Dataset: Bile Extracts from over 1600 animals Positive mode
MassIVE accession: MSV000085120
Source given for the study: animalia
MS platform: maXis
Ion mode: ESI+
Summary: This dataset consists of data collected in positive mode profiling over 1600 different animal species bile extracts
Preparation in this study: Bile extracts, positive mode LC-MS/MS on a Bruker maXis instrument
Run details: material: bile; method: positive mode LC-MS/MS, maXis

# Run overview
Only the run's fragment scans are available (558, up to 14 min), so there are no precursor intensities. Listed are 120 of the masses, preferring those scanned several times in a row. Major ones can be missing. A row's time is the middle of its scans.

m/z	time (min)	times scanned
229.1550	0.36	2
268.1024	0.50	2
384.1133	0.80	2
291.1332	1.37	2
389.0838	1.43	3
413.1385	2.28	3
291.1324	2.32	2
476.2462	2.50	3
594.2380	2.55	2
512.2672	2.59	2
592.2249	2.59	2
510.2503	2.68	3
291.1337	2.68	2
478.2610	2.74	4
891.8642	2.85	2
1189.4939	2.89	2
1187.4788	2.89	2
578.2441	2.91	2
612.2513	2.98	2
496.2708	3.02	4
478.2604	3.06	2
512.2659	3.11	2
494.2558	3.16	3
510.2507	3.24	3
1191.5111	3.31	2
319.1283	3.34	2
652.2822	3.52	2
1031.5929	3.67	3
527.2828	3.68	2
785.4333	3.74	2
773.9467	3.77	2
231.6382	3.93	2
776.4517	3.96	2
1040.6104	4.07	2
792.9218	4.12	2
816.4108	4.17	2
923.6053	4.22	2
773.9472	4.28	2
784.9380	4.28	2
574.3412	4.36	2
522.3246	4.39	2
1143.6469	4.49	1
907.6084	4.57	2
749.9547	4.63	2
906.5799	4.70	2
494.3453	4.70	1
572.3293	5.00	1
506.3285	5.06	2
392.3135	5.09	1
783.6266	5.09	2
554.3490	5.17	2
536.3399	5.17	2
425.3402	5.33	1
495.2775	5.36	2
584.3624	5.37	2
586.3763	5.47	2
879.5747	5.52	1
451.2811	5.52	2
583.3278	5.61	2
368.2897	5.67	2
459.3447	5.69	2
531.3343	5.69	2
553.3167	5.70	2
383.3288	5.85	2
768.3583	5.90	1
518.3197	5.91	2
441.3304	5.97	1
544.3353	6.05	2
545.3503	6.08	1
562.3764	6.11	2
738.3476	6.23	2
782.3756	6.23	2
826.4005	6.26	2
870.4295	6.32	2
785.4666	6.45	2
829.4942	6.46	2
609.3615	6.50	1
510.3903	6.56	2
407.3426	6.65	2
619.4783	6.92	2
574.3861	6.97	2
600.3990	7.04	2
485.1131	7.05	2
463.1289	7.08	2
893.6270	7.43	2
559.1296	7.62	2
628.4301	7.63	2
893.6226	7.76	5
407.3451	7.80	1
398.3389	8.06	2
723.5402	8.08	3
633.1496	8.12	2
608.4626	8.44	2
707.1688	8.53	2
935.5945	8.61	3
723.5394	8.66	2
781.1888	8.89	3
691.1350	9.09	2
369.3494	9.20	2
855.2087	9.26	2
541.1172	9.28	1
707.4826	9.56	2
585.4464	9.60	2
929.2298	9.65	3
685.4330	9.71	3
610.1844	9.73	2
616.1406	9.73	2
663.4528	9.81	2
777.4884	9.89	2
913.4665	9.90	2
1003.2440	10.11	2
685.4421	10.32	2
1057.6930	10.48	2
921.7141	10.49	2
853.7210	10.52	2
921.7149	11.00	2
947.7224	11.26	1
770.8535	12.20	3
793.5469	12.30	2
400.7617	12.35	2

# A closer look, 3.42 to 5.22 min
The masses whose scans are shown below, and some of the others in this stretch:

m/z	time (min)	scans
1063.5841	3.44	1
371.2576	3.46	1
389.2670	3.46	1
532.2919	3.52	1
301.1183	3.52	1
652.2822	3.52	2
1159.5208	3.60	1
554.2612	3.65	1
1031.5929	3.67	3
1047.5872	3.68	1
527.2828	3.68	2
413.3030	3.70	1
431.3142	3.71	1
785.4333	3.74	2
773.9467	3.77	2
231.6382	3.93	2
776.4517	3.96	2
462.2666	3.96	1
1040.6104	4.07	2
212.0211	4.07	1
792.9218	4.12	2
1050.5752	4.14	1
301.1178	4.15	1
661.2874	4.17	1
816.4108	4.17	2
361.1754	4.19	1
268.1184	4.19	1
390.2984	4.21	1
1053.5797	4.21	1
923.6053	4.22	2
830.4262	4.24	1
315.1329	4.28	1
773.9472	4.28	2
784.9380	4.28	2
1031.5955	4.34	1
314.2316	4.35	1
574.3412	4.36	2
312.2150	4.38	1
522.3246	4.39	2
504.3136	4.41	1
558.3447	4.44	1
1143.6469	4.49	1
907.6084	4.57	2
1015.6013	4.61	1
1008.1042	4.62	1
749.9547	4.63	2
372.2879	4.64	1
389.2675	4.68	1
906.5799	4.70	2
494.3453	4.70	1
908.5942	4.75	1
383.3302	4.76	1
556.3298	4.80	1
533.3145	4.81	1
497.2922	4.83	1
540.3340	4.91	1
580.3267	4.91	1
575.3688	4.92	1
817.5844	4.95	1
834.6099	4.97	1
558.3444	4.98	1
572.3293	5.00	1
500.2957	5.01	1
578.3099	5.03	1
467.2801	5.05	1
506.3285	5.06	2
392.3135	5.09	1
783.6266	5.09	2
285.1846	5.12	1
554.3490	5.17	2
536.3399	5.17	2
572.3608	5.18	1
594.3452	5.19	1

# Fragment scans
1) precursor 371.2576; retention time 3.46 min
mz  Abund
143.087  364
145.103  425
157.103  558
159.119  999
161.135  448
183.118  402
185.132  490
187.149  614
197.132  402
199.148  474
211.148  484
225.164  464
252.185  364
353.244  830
C24H35O3+; most likely C24H38O5 as [M+H-2H2O]+. No structure assigned.

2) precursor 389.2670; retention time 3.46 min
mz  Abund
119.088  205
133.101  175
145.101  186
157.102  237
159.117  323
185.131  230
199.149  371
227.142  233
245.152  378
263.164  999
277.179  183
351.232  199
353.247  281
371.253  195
Appears at about the same time as scan 1, and together they fit one molecule, C24H38O5, as [M+H-2H2O]+ there and [M+H-H2O]+ here. That would make the ion C24H37O4+.
Annotated peaks:
- 133.101 C10H13+
- 145.101 C11H13+
- 157.102 C12H13+
- 159.117 C12H15+
- 185.131 C14H17+
- 199.149 C15H19+
- 227.142 C16H19O+
- 245.152 C16H21O2+
- 263.164 C16H23O3+
- 277.179 C17H25O3+
- 353.247 C24H33O2+ (2 H2O lost)
Possible structures for C24H40O6 [M+H-2H2O]+ (probability):
- CC(CCC(=O)OO)C1CCC2C3C(O)CC4CC(O)CCC4(C)C3CC(O)C12C: 6%
- 1beta-Hydroxycholic acid, CC(CCC(=O)O)C1CCC2C3C(O)CC4CC(O)CC(O)C4(C)C3CC(O)C12C: 5%
- not listed: 89%

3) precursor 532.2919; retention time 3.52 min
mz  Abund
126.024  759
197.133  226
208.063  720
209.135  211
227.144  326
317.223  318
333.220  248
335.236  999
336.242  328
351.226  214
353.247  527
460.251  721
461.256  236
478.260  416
C26H46NO8S+; most likely C26H45NO8S as [M+H]+. No structure assigned.
Annotated peaks:
- 197.133 C15H17+
- 227.144 C16H19O+
- 333.220 C24H29O+
- 335.236 C24H31O+
- 353.247 C24H33O2+
- 460.251 C26H38NO4S+

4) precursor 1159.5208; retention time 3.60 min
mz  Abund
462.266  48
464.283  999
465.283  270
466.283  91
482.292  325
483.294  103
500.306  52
Level 3: C26H45NO9S2 | [2M+H]+ | CC(CCC(=O)NCCS(=O)(=O)O)C1CCC2C3CCC4CC(OS(=O)(=O)O)CCC4(C)C3CC(O)C12C or isomer

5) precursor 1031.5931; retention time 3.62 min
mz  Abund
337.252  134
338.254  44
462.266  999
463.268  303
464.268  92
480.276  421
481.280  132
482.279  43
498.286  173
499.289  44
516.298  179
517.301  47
Ion formula C52H91N2O14S2+; adduct and structure open.

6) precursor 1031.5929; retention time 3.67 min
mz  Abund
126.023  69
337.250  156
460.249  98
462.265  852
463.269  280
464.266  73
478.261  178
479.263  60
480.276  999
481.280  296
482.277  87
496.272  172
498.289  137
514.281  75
Ion formula C52H91N2O14S2+; adduct and structure open.
Annotated peaks:
- 126.023 C2H8NO3S+

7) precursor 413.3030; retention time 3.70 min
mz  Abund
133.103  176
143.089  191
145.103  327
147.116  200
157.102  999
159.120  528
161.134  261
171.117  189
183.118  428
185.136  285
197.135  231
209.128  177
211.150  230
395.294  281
Best ion formula, uncertain: C27H41O3+.
Annotated peaks:
- 133.103 C10H13+
- 145.103 C11H13+
- 147.116 C11H15+
- 157.102 C12H13+
- 161.134 C12H17+
- 171.117 C13H15+
- 183.118 C14H15+
- 197.135 C15H17+
- 211.150 C16H19+
- 395.294 C27H39O2+ (H2O lost)
Possible structures for C27H40O3 [M+H]+ (probability):
- Calcipotriol, C=C1C(=CC=C2CCCC3(C)C2CCC3C(C)C=CC(O)C2CC2)CC(O)CC1O: 10%
- not listed: 90%

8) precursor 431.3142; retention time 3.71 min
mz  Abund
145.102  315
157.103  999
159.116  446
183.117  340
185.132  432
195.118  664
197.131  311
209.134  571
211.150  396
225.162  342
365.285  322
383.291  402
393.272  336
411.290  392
Best ion formula, uncertain: C27H43O4+.

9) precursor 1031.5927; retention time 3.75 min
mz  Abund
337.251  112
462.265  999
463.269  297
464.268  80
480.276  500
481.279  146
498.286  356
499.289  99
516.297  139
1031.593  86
Ion formula C52H91N2O14S2+; adduct and structure open. Likely class: Steroids and steroid derivatives.

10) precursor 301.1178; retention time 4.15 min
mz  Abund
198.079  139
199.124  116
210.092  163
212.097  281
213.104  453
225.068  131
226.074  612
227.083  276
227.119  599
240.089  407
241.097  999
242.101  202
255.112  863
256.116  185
Ion formula C16H17N2O4+; adduct and structure open.
Annotated peaks:
- 199.124 C13H15N2+
- 210.092 C14H12NO+ (C2H5NO3 lost)
- 213.104 C13H13N2O+ (C3H4O3 lost)
- 225.068 C13H9N2O2+ (C3H8O2 lost)
- 227.083 C13H11N2O2+ (C3H6O2 lost)
- 227.119 C14H15N2O+ (C2H2O3 lost)
- 241.097 C14H13N2O2+ (C2H4O2 lost)
- 255.112 C15H15N2O2+ (CH2O2 lost)

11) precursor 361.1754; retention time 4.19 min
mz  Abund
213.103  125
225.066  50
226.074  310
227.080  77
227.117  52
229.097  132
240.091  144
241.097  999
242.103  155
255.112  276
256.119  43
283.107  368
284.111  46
C19H25N2O5+; most likely C19H24N2O5 as [M+H]+. No structure assigned.
Annotated peaks:
- 213.103 C13H13N2O+
- 227.117 C14H15N2O+
- 229.097 C13H13N2O2+
- 241.097 C14H13N2O2+
- 255.112 C15H15N2O2+
- 256.119 C12H18NO5+
- 283.107 C16H15N2O3+

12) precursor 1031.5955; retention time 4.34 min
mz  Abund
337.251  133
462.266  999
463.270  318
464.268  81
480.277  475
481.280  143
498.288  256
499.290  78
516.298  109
Ion formula C52H91N2O14S2+; adduct and structure open. Likely class: Steroids and steroid derivatives.

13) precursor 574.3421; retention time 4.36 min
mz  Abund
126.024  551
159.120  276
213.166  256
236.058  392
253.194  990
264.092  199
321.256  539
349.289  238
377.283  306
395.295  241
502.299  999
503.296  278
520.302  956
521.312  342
C29H51NO8S, [M+H]+, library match (level 2). SMILES C1CC(O)CC2CC(O)C3C(CC(O)C4(C)C(C(C)CCC(O)C(C)C(=O)NCCS(=O)(=O)O)CCC34)C12C.
Annotated peaks:
- 126.024 C2H8NO3S+
- 159.120 C9H19S+
- 253.194 C19H25+
- 264.092 C10H18NO5S+
- 349.289 C26H37+
- 377.283 C27H37O+
- 502.299 C29H44NO4S+
- 521.312 C26H49O8S+ (C3H3N lost)

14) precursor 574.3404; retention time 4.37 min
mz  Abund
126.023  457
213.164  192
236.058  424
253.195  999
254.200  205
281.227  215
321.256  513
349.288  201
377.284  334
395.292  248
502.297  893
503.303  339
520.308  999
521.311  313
[M+H]+ of C29H51NO8S; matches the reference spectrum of OS(=O)(=O)CCNC(=O)C(C)C(O)CCC(C)C1CCC2C3C(O)CC4CC(O)CCC4(C)C3CC(O)C12C.
Annotated peaks:
- 126.023 C2H8NO3S+
- 213.164 C16H21+
- 253.195 C19H25+
- 281.227 C21H29+
- 349.288 C26H37+
- 377.284 C27H37O+
- 395.292 C27H39O2+
- 520.308 C29H46NO5S+ (3 H2O lost)

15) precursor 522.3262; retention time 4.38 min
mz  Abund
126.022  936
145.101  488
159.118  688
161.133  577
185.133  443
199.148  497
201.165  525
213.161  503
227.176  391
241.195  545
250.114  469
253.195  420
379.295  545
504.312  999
Formula only (level 4): ion C29H48NO5S+; adduct uncertain.
Annotated peaks:
- 126.022 C2H8NO3S+
- 145.101 C11H13+
- 159.118 C12H15+
- 161.133 C12H17+
- 185.133 C14H17+
- 199.148 C15H19+
- 201.165 C15H21+
- 241.195 C18H25+
- 253.195 C19H25+
- 504.312 C29H46NO4S+ (H2O lost)

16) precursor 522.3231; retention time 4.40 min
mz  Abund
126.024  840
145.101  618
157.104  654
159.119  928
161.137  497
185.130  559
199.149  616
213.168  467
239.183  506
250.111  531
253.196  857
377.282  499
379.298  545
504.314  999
Best ion formula, uncertain: C29H48NO5S+.
Annotated peaks:
- 126.024 C2H8NO3S+
- 145.101 C11H13+
- 157.104 C9H17S+
- 159.119 C9H19S+
- 161.137 C9H21S+
- 199.149 C15H19+
- 213.168 C13H25S+
- 239.183 C15H27S+
- 250.111 C10H20NO4S+
- 253.196 C19H25+
- 377.282 C27H37O+
- 379.298 C27H39O+
- 504.314 C29H46NO4S+ (H2O lost)

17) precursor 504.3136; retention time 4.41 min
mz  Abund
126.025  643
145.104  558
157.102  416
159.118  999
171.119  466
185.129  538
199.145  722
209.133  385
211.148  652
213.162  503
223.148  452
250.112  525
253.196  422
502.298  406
Best ion formula, uncertain: C29H46NO4S+.
Annotated peaks:
- 145.104 C8H17S+
- 157.102 C12H13+
- 159.118 C12H15+
- 171.119 C10H19S+
- 209.133 C16H17+
- 211.148 C16H19+
- 223.148 C17H19+
- 250.112 C10H20NO4S+
- 253.196 C19H25+

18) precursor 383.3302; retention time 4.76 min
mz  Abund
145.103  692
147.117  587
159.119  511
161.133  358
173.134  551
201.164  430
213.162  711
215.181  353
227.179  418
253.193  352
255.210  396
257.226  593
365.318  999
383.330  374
Ion formula C27H43O+; adduct and structure open.
Annotated peaks:
- 145.103 C11H13+
- 147.117 C11H15+
- 161.133 C12H17+
- 173.134 C13H17+
- 201.164 C15H21+
- 213.162 C16H21+
- 215.181 C16H23+
- 227.179 C17H23+
- 253.193 C19H25+
- 255.210 C19H27+
- 257.226 C19H29+
- 365.318 C27H41+ (H2O lost)
- 383.330 C27H43O+ (precursor)
Possible structures for C27H46O3 [M+H-2H2O]+ (probability):
- CC(C)=CCCC(C)C1CCC2C3C(O)CC4CC(O)CCC4(C)C3CC(O)C12C: 18%
- not listed: 82%

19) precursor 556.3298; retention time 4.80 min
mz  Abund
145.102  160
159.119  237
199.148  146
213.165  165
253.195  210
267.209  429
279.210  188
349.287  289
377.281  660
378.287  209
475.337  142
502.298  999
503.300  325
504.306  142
Ion formula C29H50NO7S+; adduct and structure open.
Annotated peaks:
- 145.102 C11H13+
- 159.119 C9H19S+
- 199.148 C15H19+
- 213.165 C16H21+
- 253.195 C19H25+
- 267.209 C20H27+
- 279.210 C21H27+
- 349.287 C26H37+
- 377.281 C27H37O+
- 502.298 C29H44NO4S+ (3 H2O lost)

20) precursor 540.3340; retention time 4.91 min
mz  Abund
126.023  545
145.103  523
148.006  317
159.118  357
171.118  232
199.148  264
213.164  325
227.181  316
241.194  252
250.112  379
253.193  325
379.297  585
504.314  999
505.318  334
Ion formula C29H50NO6S+; adduct and structure open.
Annotated peaks:
- 126.023 C2H8NO3S+
- 145.103 C11H13+
- 148.006 C4H6NO3S+
- 159.118 C12H15+
- 171.118 C13H15+
- 199.148 C15H19+
- 213.164 C16H21+
- 241.194 C18H25+
- 250.112 C10H20NO4S+
- 379.297 C27H39O+
- 504.314 C29H46NO4S+ (2 H2O lost)
Possible structures for C29H51NO7S [M+H-H2O]+ (probability):
- CC(CCCC(C)C1CCC2C3C(O)CC4CC(O)CCC4(C)C3CC(O)C12C)C(=O)NCCS(=O)(=O)O: 26%
- not listed: 74%

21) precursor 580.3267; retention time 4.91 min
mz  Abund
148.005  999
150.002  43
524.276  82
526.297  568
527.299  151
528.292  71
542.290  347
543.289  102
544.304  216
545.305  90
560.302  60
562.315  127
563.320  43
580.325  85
Tentatively CC(CCCC(C)C1CCC2C3C(O)CC4CC(O)CCC4(C)C3CC(O)C12C)C(=O)NCCS(=O)(=O)O or a related isomer (C29H51NO7S, [M+Na]+). Likely class: Steroids and steroid derivatives.
Annotated peaks:
- 528.292 C25H47NNaO7S+ (C4H4 lost)
- 562.315 C29H49NNaO6S+ (H2O lost)
- 580.325 C29H51NNaO7S+ (precursor)
Possible structures for C29H51NO7S [M+Na]+ (probability):
- CC(CCCC(C)C1CCC2C3C(O)CC4CC(O)CCC4(C)C3CC(O)C12C)C(=O)NCCS(=O)(=O)O: 11%
- CC(CCCC(C)C1CCC2C3C(O)CC4CC(O)CC(O)C4(C)C3CCC12C)C(=O)NCCS(=O)(=O)O: 5%
- not listed: 84%

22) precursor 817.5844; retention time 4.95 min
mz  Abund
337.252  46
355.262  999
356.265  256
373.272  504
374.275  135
Ion formula C48H81O10+; adduct and structure open.
Annotated peaks:
- 337.252 C24H33O+
- 355.262 C24H35O2+
- 373.272 C24H37O3+

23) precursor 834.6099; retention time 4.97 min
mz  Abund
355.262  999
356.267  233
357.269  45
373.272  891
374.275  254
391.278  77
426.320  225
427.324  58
Ion formula C48H84NO10+; adduct and structure open. Likely class: Steroids and steroid derivatives.
Annotated peaks:
- 355.262 C24H35O2+
- 373.272 C24H37O3+

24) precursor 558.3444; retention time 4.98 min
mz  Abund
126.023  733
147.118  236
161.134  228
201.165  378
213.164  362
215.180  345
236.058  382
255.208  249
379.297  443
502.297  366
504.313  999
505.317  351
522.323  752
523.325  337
Comes out with scan 21, and together they fit one molecule, C29H51NO7S, as [M+Na]+ there and [M+H]+ here. So this ion is probably C29H52NO7S+.
Annotated peaks:
- 126.023 C2H8NO3S+
- 147.118 C11H15+
- 161.134 C12H17+
- 201.165 C15H21+
- 213.164 C16H21+
- 215.180 C16H23+
- 379.297 C27H39O+
- 504.313 C29H46NO4S+ (3 H2O lost)
- 522.323 C29H48NO5S+ (2 H2O lost)

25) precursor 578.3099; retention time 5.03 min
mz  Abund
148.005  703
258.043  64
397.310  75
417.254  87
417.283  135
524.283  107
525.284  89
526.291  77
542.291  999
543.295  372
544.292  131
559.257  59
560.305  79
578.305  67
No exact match. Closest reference: Taurodeoxycholic acid, CC(CCC(=O)NCCS(=O)(=O)O)C1CCC2C3CCC4CC(O)CCC4(C)C3CC(O)C12C ([M+Na]+ 522.2860), shifted by +56.0262 (+C3H4O). (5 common, 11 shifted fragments) Formula C29H49NO7S, [M+Na]+. The formula is firmer than the structure.

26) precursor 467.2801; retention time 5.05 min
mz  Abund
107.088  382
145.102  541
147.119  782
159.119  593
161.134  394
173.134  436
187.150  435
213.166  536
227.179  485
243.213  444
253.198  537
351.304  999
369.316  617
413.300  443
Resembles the [M+H-2H2O]+ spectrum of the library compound (CC(CCC(CCO)OS(=O)(=O)O)C1CCC2C3C(O)CC4CC(O)CCC4(C)C3CC(O)C12C, m/z 483.2775); the precursor differs by -O. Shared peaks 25, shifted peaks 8. That gives C26H43O5S+. The link is tentative.
Annotated peaks:
- 145.102 C11H13+
- 147.119 C8H19S+
- 159.119 C12H15+
- 161.134 C12H17+
- 173.134 C13H17+
- 187.150 C14H19+
- 227.179 C17H23+
- 369.316 C26H41O+ (H2O4S lost)

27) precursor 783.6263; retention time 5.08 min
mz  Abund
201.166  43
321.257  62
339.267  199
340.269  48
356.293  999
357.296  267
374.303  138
Ion formula C48H83N2O6+; adduct and structure open. Likely class: Steroids and steroid derivatives.
Annotated peaks:
- 201.166 C15H21+
Possible structures for C24H41NO3 [2M+H]+ (probability):
- CC(CCC(N)=O)C1CCC2C3CC(O)C4CC(O)CCC4(C)C3CCC12C (in silico): 17%
- CC(CCC(N)=O)C1CCC2C3C(O)CC4CC(O)CCC4(C)C3CCC12C: 14%
- not listed: 69%

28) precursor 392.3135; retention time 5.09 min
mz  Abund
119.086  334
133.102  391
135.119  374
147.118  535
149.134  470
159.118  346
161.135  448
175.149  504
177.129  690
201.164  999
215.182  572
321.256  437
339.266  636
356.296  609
Ion formula C24H42NO3+; adduct and structure open.
Annotated peaks:
- 119.086 C9H11+
- 133.102 C10H13+
- 135.119 C10H15+
- 147.118 C11H15+
- 149.134 C11H17+
- 159.118 C12H15+
- 175.149 C13H19+
- 177.129 C12H17O+
- 201.164 C15H21+
- 215.182 C16H23+
- 321.256 C24H33+
- 339.266 C24H35O+ (2 H2O + NH3 lost)
- 356.296 C24H38NO+ (2 H2O lost)

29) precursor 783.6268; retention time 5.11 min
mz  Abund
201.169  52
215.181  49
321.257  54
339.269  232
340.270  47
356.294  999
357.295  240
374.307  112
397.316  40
Ion formula C48H83N2O6+; adduct and structure open. Likely class: Steroids and steroid derivatives.
Annotated peaks:
- 215.181 C16H23+
- 339.269 C24H35O+
- 356.294 C24H38NO+
- 374.307 C24H40NO2+
Possible structures for C24H41NO3 [2M+H]+ (probability):
- CC(CCC(N)=O)C1CCC2C3CC(O)C4CC(O)CCC4(C)C3CCC12C (in silico): 17%
- CC(CCC(N)=O)C1CCC2C3C(O)CC4CC(O)CCC4(C)C3CCC12C: 14%
- not listed: 69%

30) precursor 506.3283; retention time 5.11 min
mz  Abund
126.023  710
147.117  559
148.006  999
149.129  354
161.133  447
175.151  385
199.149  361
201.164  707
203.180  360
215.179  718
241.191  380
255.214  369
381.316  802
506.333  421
C29H48NO4S+; most likely C29H51NO6S as [M+H-2H2O]+. No structure assigned.
Annotated peaks:
- 126.023 C2H8NO3S+
- 147.117 C11H15+
- 148.006 C4H6NO3S+
- 161.133 C12H17+
- 175.151 C10H23S+
- 199.149 C15H19+
- 201.164 C15H21+
- 203.180 C15H23+
- 215.179 C16H23+
- 255.214 C16H31S+
- 506.333 C29H48NO4S+ (precursor)
Possible structures for C29H51NO6S [M+H-2H2O]+ (probability):
- 3alpha,7alpha-dihydroxy-5beta-cholestan-26-oyl taurine, CC(CCCC(C)C1CCC2C3C(O)CC4CC(O)CCC4(C)C3CCC12C)C(=O)NCCS(=O)(=O)O: 48%
- not listed: 52%

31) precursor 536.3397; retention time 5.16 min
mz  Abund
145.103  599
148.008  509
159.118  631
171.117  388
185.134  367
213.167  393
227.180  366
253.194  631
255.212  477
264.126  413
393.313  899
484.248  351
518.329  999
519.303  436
Ion formula C30H50NO5S+; adduct and structure open.
Annotated peaks:
- 148.008 C4H6NO3S+
- 159.118 C12H15+
- 171.117 C13H15+
- 185.134 C14H17+
- 213.167 C13H25S+
- 227.180 C17H23+
- 253.194 C19H25+
- 255.212 C19H27+
- 393.313 C28H41O+
- 518.329 C30H48NO4S+ (H2O lost)

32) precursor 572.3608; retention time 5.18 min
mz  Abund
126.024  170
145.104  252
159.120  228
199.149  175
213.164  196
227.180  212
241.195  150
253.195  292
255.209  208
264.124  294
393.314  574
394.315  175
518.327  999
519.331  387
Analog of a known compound (CC(CCC(=O)NCCS(=O)(=O)O)C1C(O)CC2C3C(O)CC4CC(O)CCC4(C)C3CCC21C); mass difference +56.0626, +C4H8. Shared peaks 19, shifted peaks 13. Formula C30H53NO7S, [M+H]+. The scaffold is a hypothesis.
Annotated peaks:
- 126.024 C2H8NO3S+
- 145.104 C8H17S+
- 159.120 C9H19S+
- 199.149 C15H19+
- 213.164 C16H21+
- 227.180 C17H23+
- 241.195 C18H25+
- 253.195 C19H25+
- 255.209 C19H27+
- 393.314 C28H41O+

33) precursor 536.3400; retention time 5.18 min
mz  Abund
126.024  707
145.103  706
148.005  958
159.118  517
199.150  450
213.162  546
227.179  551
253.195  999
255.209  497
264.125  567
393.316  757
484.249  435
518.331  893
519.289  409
Elutes with scan 32, and together they fit one molecule, C30H53NO7S, as [M+H]+ there and [M+H-2H2O]+ here. That would make the ion C30H50NO5S+.
Annotated peaks:
- 126.024 C2H8NO3S+
- 145.103 C11H13+
- 148.005 C4H6NO3S+
- 159.118 C12H15+
- 199.150 C15H19+
- 213.162 C16H21+
- 227.179 C17H23+
- 253.195 C19H25+
- 255.209 C19H27+
- 518.331 C30H48NO4S+ (H2O lost)

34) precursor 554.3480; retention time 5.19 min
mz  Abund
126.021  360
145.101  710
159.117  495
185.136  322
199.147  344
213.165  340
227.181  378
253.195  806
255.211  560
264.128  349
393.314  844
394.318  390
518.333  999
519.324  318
Appears at about the same time as scan 32, and the two masses fit one molecule, C30H53NO7S, as [M+H]+ there and [M+H-H2O]+ here. So this ion is probably C30H52NO6S+.
Annotated peaks:
- 126.021 C2H8NO3S+
- 145.101 C11H13+
- 159.117 C12H15+
- 185.136 C11H21S+
- 199.147 C15H19+
- 213.165 C16H21+
- 227.181 C17H23+
- 253.195 C19H25+
- 255.211 C19H27+
- 264.128 C11H22NO4S+
- 393.314 C28H41O+
- 518.333 C30H48NO4S+ (2 H2O lost)

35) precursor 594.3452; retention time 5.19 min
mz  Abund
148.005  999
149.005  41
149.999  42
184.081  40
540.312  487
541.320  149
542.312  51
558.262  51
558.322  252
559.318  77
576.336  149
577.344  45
Elutes with scan 32, and together they fit one molecule, C30H53NO7S, as [M+H]+ there and [M+Na]+ here. So this ion is probably C30H53NNaO7S+.
Annotated peaks:
- 148.005 C2H7NNaO3S+
- 149.999 C5H5NNaOS+
- 576.336 C30H51NNaO6S+ (H2O lost)
Possible structures for C30H53NO7S [M+Na]+ (probability):
- CC(CCC(C)C1CCC2C3C(O)CC4CC(O)CCC4(C)C3CC(O)C12C)C(C)C(=O)NCCS(=O)(=O)O (in silico): 11%
- CCC1C2CC(O)CCC2(C)C2CC(O)C3(C)C(C(C)CC(C)C(=O)NCCS(=O)(=O)O)CCC3C2C1(C)O: 5%
- CC(C)C(CCC(C)C1CCC2C3C(O)CC4CC(O)CCC4(C)C3CC(O)C12C)C(=O)NCCS(=O)(=O)O (in silico): 3%
- not listed: 81%

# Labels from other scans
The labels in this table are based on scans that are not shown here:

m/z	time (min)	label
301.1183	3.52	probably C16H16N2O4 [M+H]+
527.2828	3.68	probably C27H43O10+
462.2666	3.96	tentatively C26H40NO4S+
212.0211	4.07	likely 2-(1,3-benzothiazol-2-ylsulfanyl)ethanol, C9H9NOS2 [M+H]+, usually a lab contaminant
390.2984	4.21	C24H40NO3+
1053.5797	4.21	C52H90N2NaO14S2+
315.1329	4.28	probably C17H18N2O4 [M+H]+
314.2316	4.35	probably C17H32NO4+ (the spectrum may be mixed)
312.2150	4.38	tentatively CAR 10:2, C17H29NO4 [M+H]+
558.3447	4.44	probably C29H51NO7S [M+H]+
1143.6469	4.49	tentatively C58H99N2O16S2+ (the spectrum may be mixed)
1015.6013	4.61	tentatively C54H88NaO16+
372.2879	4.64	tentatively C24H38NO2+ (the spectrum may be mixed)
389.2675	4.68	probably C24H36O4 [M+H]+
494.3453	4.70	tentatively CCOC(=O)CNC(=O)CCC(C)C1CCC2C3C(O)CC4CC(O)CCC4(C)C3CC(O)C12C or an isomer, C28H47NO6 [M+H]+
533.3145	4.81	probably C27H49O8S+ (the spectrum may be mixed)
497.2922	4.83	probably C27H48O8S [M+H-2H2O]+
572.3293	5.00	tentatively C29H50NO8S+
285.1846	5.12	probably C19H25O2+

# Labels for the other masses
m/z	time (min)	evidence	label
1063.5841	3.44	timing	probably [2M+H]+ of the molecule that gives 532.2919 (C26H45NO8S)
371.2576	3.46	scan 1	probably C24H38O5 [M+H-2H2O]+
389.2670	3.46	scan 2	C24H37O4+
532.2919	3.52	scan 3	probably C26H45NO8S [M+H]+
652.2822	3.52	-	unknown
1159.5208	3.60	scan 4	tentatively CC(CCC(=O)NCCS(=O)(=O)O)C1CCC2C3CCC4CC(OS(=O)(=O)O)CCC4(C)C3CC(O)C12C or an isomer, C26H45NO9S2 [2M+H]+
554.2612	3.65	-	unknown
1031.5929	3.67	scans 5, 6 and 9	C52H91N2O14S2+
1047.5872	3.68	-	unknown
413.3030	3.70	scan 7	tentatively C27H41O3+
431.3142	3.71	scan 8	tentatively C27H43O4+
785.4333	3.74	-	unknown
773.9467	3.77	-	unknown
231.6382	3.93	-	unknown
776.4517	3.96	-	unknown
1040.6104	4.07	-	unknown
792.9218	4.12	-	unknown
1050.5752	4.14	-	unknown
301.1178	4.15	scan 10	C16H17N2O4+
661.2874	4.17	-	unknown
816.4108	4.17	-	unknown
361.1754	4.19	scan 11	probably C19H24N2O5 [M+H]+
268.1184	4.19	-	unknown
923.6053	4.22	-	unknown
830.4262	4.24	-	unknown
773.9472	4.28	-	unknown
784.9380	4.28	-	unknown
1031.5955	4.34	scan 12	C52H91N2O14S2+
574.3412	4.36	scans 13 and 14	putatively CC(CCC(O)C(C)C(=O)NCCS(=O)(=O)O)C1CCC2C3C(O)CC4CC(O)CCC4(C)C3CC(O)C12C, C29H51NO8S [M+H]+
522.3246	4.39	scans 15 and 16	C29H48NO5S+
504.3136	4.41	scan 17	tentatively C29H46NO4S+
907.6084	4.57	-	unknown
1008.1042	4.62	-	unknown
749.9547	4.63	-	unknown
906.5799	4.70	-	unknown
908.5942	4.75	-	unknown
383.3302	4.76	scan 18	C27H43O+
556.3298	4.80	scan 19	C29H50NO7S+
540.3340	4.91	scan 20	C29H50NO6S+
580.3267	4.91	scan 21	tentatively CC(CCCC(C)C1CCC2C3C(O)CC4CC(O)CCC4(C)C3CC(O)C12C)C(=O)NCCS(=O)(=O)O or an isomer, C29H51NO7S [M+Na]+
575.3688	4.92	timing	probably [M+NH4]+ of the molecule that gives 580.3267 (C29H51NO7S)
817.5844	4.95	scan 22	C48H81O10+
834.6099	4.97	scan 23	C48H84NO10+
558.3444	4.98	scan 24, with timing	probably [M+H]+ of the molecule that gives 580.3267 (C29H51NO7S)
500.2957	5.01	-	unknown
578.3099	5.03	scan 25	probably C29H49NO7S [M+Na]+
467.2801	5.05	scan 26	C26H43O5S+
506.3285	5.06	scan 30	probably C29H51NO6S [M+H-2H2O]+
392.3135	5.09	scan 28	C24H42NO3+
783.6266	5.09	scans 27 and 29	C48H83N2O6+
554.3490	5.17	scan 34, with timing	probably [M+H-H2O]+ of the molecule that gives 572.3608 (C30H53NO7S)
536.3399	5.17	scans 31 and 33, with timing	probably [M+H-2H2O]+ of the molecule that gives 572.3608 (C30H53NO7S)
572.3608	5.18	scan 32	probably C30H53NO7S [M+H]+
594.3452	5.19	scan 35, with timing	probably [M+Na]+ of the molecule that gives 572.3608 (C30H53NO7S)

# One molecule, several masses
- At 3.52 min, 2 masses probably come from one molecule, C26H45NO8S: 532.2919 [M+H]+ and 1063.5841 [2M+H]+.
- At 4.91 min, 3 masses probably come from one molecule, tentatively CC(CCCC(C)C1CCC2C3C(O)CC4CC(O)CCC4(C)C3CC(O)C12C)C(=O)NCCS(=O)(=O)O or an isomer (C29H51NO7S): 580.3267 [M+Na]+, 558.3444 [M+H]+ and 575.3688 [M+NH4]+.
- At 5.18 min, 4 masses probably come from one molecule, C30H53NO7S: 572.3608 [M+H]+, 594.3452 [M+Na]+, 554.3490 [M+H-H2O]+ and 536.3399 [M+H-2H2O]+.